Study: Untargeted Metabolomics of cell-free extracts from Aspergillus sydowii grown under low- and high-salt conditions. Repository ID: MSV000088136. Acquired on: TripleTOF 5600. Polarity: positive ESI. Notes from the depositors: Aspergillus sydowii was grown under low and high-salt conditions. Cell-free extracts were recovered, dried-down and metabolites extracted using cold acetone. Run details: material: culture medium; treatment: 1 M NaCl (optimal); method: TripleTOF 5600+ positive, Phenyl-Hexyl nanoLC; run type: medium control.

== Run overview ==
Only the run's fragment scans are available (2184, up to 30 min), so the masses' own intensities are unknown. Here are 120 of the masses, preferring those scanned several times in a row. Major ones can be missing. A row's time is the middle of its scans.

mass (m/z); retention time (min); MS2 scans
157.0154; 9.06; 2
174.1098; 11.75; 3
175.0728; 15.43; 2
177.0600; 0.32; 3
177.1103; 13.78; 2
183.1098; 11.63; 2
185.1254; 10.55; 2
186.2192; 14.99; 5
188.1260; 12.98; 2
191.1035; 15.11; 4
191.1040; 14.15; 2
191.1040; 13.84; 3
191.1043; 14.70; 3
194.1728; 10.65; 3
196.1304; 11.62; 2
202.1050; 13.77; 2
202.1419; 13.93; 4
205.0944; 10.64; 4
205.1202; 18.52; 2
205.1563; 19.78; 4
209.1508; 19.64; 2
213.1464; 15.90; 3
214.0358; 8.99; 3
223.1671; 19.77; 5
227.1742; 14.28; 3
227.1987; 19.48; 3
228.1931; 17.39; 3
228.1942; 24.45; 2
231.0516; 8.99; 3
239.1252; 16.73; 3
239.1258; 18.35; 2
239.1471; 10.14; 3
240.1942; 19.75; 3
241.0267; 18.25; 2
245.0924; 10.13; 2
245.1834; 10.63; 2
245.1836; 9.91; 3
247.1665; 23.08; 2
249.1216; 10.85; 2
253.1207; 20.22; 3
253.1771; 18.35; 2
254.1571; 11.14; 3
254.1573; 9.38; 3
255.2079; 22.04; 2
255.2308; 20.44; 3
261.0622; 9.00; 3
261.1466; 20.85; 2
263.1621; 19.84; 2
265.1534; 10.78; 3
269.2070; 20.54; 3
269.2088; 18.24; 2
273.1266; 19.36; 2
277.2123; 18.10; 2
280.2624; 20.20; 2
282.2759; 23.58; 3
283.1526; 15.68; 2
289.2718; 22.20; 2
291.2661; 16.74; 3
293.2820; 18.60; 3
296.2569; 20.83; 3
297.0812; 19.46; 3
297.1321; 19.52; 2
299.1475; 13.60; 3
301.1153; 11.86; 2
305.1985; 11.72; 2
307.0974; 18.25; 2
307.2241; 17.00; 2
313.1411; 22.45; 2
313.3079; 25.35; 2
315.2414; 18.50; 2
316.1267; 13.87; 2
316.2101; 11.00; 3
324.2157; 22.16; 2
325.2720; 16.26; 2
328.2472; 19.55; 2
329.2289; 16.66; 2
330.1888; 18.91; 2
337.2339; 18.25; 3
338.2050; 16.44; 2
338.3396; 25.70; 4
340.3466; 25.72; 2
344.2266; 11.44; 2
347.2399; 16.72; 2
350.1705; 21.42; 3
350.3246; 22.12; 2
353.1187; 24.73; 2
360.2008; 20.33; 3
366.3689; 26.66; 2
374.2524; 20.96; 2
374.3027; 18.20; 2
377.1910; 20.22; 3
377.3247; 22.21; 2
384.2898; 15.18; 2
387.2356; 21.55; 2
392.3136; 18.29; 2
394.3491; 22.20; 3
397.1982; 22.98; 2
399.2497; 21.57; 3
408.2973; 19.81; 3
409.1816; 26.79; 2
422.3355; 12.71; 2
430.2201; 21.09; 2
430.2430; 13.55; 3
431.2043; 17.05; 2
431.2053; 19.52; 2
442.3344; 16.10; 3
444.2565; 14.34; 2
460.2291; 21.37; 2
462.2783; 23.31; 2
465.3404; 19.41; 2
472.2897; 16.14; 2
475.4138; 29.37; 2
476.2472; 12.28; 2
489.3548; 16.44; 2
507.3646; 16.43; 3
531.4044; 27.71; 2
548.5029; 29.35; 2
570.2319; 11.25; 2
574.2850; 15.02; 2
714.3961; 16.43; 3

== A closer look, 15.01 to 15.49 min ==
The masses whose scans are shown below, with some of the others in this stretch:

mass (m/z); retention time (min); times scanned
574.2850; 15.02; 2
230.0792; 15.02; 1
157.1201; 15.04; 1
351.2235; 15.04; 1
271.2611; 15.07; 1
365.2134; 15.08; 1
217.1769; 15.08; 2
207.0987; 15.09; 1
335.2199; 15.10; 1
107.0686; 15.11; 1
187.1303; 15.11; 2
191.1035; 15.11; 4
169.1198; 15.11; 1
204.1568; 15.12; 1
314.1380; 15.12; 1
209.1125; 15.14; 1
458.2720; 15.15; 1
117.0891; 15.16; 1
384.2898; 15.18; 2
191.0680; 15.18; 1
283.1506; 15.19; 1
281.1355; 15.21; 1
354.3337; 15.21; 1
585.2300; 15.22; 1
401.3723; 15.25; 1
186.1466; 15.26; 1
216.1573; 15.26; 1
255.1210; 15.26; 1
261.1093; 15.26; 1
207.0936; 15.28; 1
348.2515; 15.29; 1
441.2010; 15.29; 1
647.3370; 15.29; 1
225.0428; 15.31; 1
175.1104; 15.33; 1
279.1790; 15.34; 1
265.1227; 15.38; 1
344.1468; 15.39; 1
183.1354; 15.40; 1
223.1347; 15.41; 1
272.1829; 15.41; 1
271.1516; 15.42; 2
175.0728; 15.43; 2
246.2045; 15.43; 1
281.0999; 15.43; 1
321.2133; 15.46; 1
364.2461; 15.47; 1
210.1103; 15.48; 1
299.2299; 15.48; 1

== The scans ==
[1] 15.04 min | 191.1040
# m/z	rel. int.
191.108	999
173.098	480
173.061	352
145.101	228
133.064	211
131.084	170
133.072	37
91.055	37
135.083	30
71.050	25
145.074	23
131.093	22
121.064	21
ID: Ion C12H15O2+, likely [M+H]+ of C12H14O2; structure open. Estimated probability 0.95.
Peaks: 71.050 = C4H7O+ | 91.055 = C7H7+ | 121.064 = C8H9O+ (loss of C4H6O) | 133.064 = C9H9O+ (loss of C3H6O) | 145.101 = C11H13+ (loss of CH2O2) | 173.098 = C12H13O+ (loss of H2O) | 191.108 = C12H15O2+ (precursor)
Candidates for C12H14O2 [M+H]+, with the chance of each: 1-phenylhexane-1,5-dione, CC(=O)CCCC(=O)c1ccccc1 13% | other 87%

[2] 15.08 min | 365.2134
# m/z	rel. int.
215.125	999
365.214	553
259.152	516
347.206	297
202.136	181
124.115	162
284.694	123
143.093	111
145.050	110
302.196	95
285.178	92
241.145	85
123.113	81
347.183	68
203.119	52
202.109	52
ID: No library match. Formula: undetermined. Mass differences fit H2O to 347.206.

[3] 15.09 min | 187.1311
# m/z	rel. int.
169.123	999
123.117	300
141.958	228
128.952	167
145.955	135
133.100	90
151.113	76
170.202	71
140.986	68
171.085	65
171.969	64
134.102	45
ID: Ion C10H19O3+, likely [M+H]+ of C10H18O3; structure open. Estimated probability 0.95.
Peaks: 123.117 = C9H15+ (loss of CH2O2 + H2O) | 151.113 = C10H15O+ (loss of 2 H2O) | 169.123 = C10H17O2+ (loss of H2O)
Candidates for C10H18O3 [M+H]+, with the chance of each: 10-oxocapric acid, O=CCCCCCCCCC(=O)O 26% | 9-oxo capric acid, CC(=O)CCCCCCCC(=O)O 9% | 4-Oxodecanoic acid, CCCCCCC(=O)CCC(=O)O 6% | other 59%

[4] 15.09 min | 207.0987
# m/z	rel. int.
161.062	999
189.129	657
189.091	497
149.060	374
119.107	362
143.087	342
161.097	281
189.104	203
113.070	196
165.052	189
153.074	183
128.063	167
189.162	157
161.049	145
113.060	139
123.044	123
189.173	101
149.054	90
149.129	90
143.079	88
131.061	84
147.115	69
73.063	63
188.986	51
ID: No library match. Formula: undetermined. Mass differences fit H2O to 189.091, C3H6 to 165.052. Small ions: 119.107 C6H15O2+.

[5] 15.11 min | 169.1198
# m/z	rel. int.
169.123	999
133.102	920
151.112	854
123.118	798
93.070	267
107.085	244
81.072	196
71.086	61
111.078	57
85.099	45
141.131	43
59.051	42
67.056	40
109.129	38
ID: Appears at about the same time as scan 3, and together they fit one molecule, C10H18O3, as [M+H]+ there and [M+H-H2O]+ here. So this ion is probably C10H17O2+.
Peaks: 67.056 = C5H7+ | 71.086 = C5H11+ (loss of C5H6O2) | 81.072 = C6H9+ (loss of C4H8O2) | 93.070 = C7H9+ (loss of C3H8O2) | 107.085 = C8H11+ (loss of C2H6O2) | 123.118 = C9H15+ (loss of CH2O2) | 133.102 = C10H13+ (loss of 2 H2O) | 151.112 = C10H15O+ (loss of H2O) | 169.123 = C10H17O2+ (precursor)

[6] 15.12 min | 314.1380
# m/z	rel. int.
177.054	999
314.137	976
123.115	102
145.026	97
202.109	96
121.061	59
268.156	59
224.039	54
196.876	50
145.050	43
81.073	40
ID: Composition C18H20NO4+; not identified further. A better scan would help confirm this. Estimated probability 0.96.
Peaks: 145.050 = C6H9O4+ | 177.054 = C10H9O3+ | 314.137 = C18H20NO4+ (precursor)

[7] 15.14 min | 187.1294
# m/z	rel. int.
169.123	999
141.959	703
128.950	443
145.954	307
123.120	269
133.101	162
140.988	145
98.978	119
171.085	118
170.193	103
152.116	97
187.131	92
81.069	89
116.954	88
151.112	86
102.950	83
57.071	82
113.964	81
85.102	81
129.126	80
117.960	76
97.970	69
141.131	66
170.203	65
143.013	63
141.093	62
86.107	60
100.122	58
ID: Ion C10H19O3+, likely [M+H]+ of C10H18O3; structure open.

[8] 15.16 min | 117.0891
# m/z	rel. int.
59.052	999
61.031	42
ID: Tentative composition C6H13O2+. A better scan would help confirm this. Some main peaks are unassigned, so the spectrum may be mixed.

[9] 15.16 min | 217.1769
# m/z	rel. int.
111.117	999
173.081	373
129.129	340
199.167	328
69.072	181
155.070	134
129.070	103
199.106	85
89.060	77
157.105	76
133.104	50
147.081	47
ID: Ion C12H25O3+, likely [M+H]+ of C12H24O3; structure open. Estimated probability 0.94.
Peaks: 111.117 = C8H15+ | 129.129 = C8H17O+ (loss of C4H8O2)
Candidates for C12H24O3 [M+H]+, with the chance of each: CC(C)C(=O)OCC(C)(C)C(O)C(C)C 20% | 3-hydroxy-2,4,4-trimethylpentyl 2-methylpropanoate, CC(C)C(=O)OCC(C)C(O)C(C)(C)C 3% | Propanoic acid, 2-methyl-, 2-ethyl-3-hydroxyhexyl ester, CCCC(O)C(CC)COC(=O)C(C)C 3% | other 74%

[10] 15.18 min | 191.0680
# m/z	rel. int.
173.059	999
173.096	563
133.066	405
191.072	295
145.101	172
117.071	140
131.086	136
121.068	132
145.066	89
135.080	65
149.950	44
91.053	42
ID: Composition C11H11O3+; not identified further. Estimated probability 0.99.
Peaks: 91.053 = C7H7+ | 117.071 = C9H9+ (loss of C2H2O3) | 133.066 = C9H9O+ (loss of C2H2O2) | 135.080 = C9H11O+ (loss of C2O2) | 145.066 = C10H9O+ (loss of CH2O2) | 173.059 = C11H9O2+ (loss of H2O) | 191.072 = C11H11O3+ (precursor)

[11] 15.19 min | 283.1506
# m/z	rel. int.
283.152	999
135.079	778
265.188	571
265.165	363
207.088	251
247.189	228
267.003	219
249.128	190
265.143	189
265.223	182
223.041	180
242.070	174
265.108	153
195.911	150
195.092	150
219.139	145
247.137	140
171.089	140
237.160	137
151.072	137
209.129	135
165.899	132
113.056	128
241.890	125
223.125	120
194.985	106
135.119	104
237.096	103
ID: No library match. Formula: undetermined. Mass differences fit H2O to 265.143. Small ions: 135.119 C10H15+.

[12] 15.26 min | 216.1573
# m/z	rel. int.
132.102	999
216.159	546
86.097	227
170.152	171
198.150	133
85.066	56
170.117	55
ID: Composition C11H22NO3+; not identified further. Estimated probability 1.00. Class: Carboxylic acids and derivatives.
Peaks: 85.066 = C5H9O+ | 86.097 = C5H12N+ | 132.102 = C6H14NO2+ (loss of C5H8O) | 170.117 = C9H16NO2+ (loss of C2H6O) | 198.150 = C11H20NO2+ (loss of H2O) | 216.159 = C11H22NO3+ (precursor)

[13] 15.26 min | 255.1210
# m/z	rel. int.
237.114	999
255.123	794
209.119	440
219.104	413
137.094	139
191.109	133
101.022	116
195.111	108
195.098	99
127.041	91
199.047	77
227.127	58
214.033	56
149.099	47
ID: Ion C13H19O5+, likely [M+H]+ of C13H18O5; structure open. Estimated probability 0.84.
Peaks: 101.022 = C4H5O3+ | 191.109 = C12H15O2+ (loss of CH2O2 + H2O) | 209.119 = C12H17O3+ (loss of CH2O2) | 219.104 = C13H15O3+ (loss of 2 H2O) | 227.127 = C12H19O4+ (loss of CO) | 237.114 = C13H17O4+ (loss of H2O) | 255.123 = C13H19O5+ (precursor)
Candidates for C13H18O5 [M+H]+, with the chance of each: Phomalone, CCCC(=O)c1c(OC)cc(O)c(CCO)c1O 7% | CC(=O)C(CC(=O)O)C1=C(O)CC(C)(C)CC1=O 3% | CCC12OC(C3OOC1O3)C1CCCCC2C1=O 3% | other 87%

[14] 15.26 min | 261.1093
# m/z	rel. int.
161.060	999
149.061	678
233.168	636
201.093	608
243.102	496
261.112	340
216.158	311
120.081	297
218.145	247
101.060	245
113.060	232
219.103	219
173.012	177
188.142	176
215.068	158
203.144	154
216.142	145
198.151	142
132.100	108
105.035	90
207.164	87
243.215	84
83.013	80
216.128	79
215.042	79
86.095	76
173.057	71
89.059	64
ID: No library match. Formula: undetermined. Mass differences fit H2O to 243.102, C2H6O to 215.068. Small ions: 89.059 C4H9O2+, 86.095 C5H12N+.

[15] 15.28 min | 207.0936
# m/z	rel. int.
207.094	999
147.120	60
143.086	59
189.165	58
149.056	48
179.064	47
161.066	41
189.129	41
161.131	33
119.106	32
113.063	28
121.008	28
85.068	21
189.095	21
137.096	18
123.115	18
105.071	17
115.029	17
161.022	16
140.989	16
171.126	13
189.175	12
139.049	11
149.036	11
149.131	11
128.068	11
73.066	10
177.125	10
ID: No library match. Formula: undetermined. Mass differences fit C2H4 to 179.064. Small ions: 105.071 C8H9+.

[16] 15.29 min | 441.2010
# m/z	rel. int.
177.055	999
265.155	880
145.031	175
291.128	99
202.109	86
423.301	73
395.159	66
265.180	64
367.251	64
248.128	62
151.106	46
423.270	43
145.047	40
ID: Ion C24H29N2O6+, likely [M+H]+ of C24H28N2O6; structure open. Estimated probability 0.94. Class: Cinnamic acids and derivatives.
Peaks: 177.055 = C10H9O3+ | 202.109 = C9H16NO4+ | 248.128 = C14H18NO3+ | 265.155 = C14H21N2O3+ | 265.180 = C16H25O3+ | 395.159 = C22H23N2O5+ (loss of C2H6O)

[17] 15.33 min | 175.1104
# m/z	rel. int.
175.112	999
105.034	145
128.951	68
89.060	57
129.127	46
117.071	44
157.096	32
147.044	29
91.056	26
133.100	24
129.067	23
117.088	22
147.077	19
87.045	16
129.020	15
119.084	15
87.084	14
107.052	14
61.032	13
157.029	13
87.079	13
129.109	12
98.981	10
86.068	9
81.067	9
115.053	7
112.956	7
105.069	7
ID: Tentative composition C12H15O+.

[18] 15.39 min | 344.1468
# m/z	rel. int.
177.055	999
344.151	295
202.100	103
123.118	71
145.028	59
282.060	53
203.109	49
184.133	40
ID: Composition C19H22NO5+; not identified further. Estimated probability 0.98.
Peaks: 123.118 = C9H15+ | 145.028 = C9H5O2+ | 177.055 = C10H9O3+ | 203.109 = C13H15O2+ | 344.151 = C19H22NO5+ (precursor)

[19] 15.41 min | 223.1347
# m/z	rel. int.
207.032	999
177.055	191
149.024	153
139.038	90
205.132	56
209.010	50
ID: Likely siloxane background ion. Estimated probability 0.95.

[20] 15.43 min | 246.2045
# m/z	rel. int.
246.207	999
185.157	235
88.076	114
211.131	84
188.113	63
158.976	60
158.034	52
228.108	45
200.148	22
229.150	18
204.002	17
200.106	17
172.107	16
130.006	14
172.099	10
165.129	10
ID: Composition C13H28NO3+; not identified further. A better scan would help confirm this.

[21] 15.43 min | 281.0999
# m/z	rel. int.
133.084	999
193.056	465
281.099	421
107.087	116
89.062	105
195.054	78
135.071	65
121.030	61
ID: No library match. Formula: undetermined. Small ions: 107.087 C8H11+, 89.062 C4H9O2+.

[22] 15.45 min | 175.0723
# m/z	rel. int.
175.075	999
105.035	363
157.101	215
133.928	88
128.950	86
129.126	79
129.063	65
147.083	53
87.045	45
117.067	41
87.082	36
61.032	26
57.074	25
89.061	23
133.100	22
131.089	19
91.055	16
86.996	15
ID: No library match. Formula: undetermined. Small ions: 89.061 C4H9O2+, 87.045 C4H7O2+.

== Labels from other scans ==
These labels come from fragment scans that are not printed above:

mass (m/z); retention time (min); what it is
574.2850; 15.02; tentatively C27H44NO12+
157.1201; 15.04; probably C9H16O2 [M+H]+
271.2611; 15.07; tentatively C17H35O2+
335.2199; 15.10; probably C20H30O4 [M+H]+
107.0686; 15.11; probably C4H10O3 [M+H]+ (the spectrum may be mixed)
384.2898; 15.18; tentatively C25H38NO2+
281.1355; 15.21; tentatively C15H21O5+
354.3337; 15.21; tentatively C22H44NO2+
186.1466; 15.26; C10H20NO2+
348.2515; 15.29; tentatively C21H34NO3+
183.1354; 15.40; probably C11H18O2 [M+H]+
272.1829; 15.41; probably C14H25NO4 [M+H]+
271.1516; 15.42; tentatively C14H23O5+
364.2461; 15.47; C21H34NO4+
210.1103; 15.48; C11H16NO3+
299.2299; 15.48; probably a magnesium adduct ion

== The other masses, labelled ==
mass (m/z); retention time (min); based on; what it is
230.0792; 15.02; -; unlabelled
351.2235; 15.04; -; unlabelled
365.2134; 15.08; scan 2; unlabelled
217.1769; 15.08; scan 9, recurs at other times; probably C12H24O3 [M+H]+ (perhaps background, or a peak's tail)
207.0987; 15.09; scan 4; unlabelled
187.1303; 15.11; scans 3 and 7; probably C10H18O3 [M+H]+
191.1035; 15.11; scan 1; probably C12H14O2 [M+H]+
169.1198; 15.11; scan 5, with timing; probably [M+H-H2O]+ of the molecule that gives 187.1303 (C10H18O3)
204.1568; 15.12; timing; probably [M+NH4]+ of the molecule that gives 187.1303 (C10H18O3)
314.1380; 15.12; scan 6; probably C18H20NO4+
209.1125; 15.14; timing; probably [M+Na]+ of the molecule that gives 187.1303 (C10H18O3)
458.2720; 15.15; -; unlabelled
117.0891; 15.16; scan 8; tentatively C6H13O2+ (the spectrum may be mixed)
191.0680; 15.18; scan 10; C11H11O3+
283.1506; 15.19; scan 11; unlabelled
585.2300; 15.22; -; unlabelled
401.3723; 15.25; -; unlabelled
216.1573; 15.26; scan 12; C11H22NO3+
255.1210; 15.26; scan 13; probably C13H18O5 [M+H]+
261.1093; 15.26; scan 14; unlabelled
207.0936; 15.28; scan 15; unlabelled
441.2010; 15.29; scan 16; probably C24H28N2O6 [M+H]+
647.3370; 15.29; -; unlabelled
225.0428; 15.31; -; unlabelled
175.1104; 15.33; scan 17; tentatively C12H15O+
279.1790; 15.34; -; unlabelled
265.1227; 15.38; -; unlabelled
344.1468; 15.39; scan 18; C19H22NO5+
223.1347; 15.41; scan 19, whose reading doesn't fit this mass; unlabelled
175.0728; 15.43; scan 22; unlabelled
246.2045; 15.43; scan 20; probably C13H28NO3+
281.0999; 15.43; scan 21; unlabelled
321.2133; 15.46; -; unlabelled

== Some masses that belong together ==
- At 15.11 min, 4 masses probably come from one molecule, C10H18O3: 187.1303 [M+H]+, 209.1125 [M+Na]+, 204.1568 [M+NH4]+ and 169.1198 [M+H-H2O]+.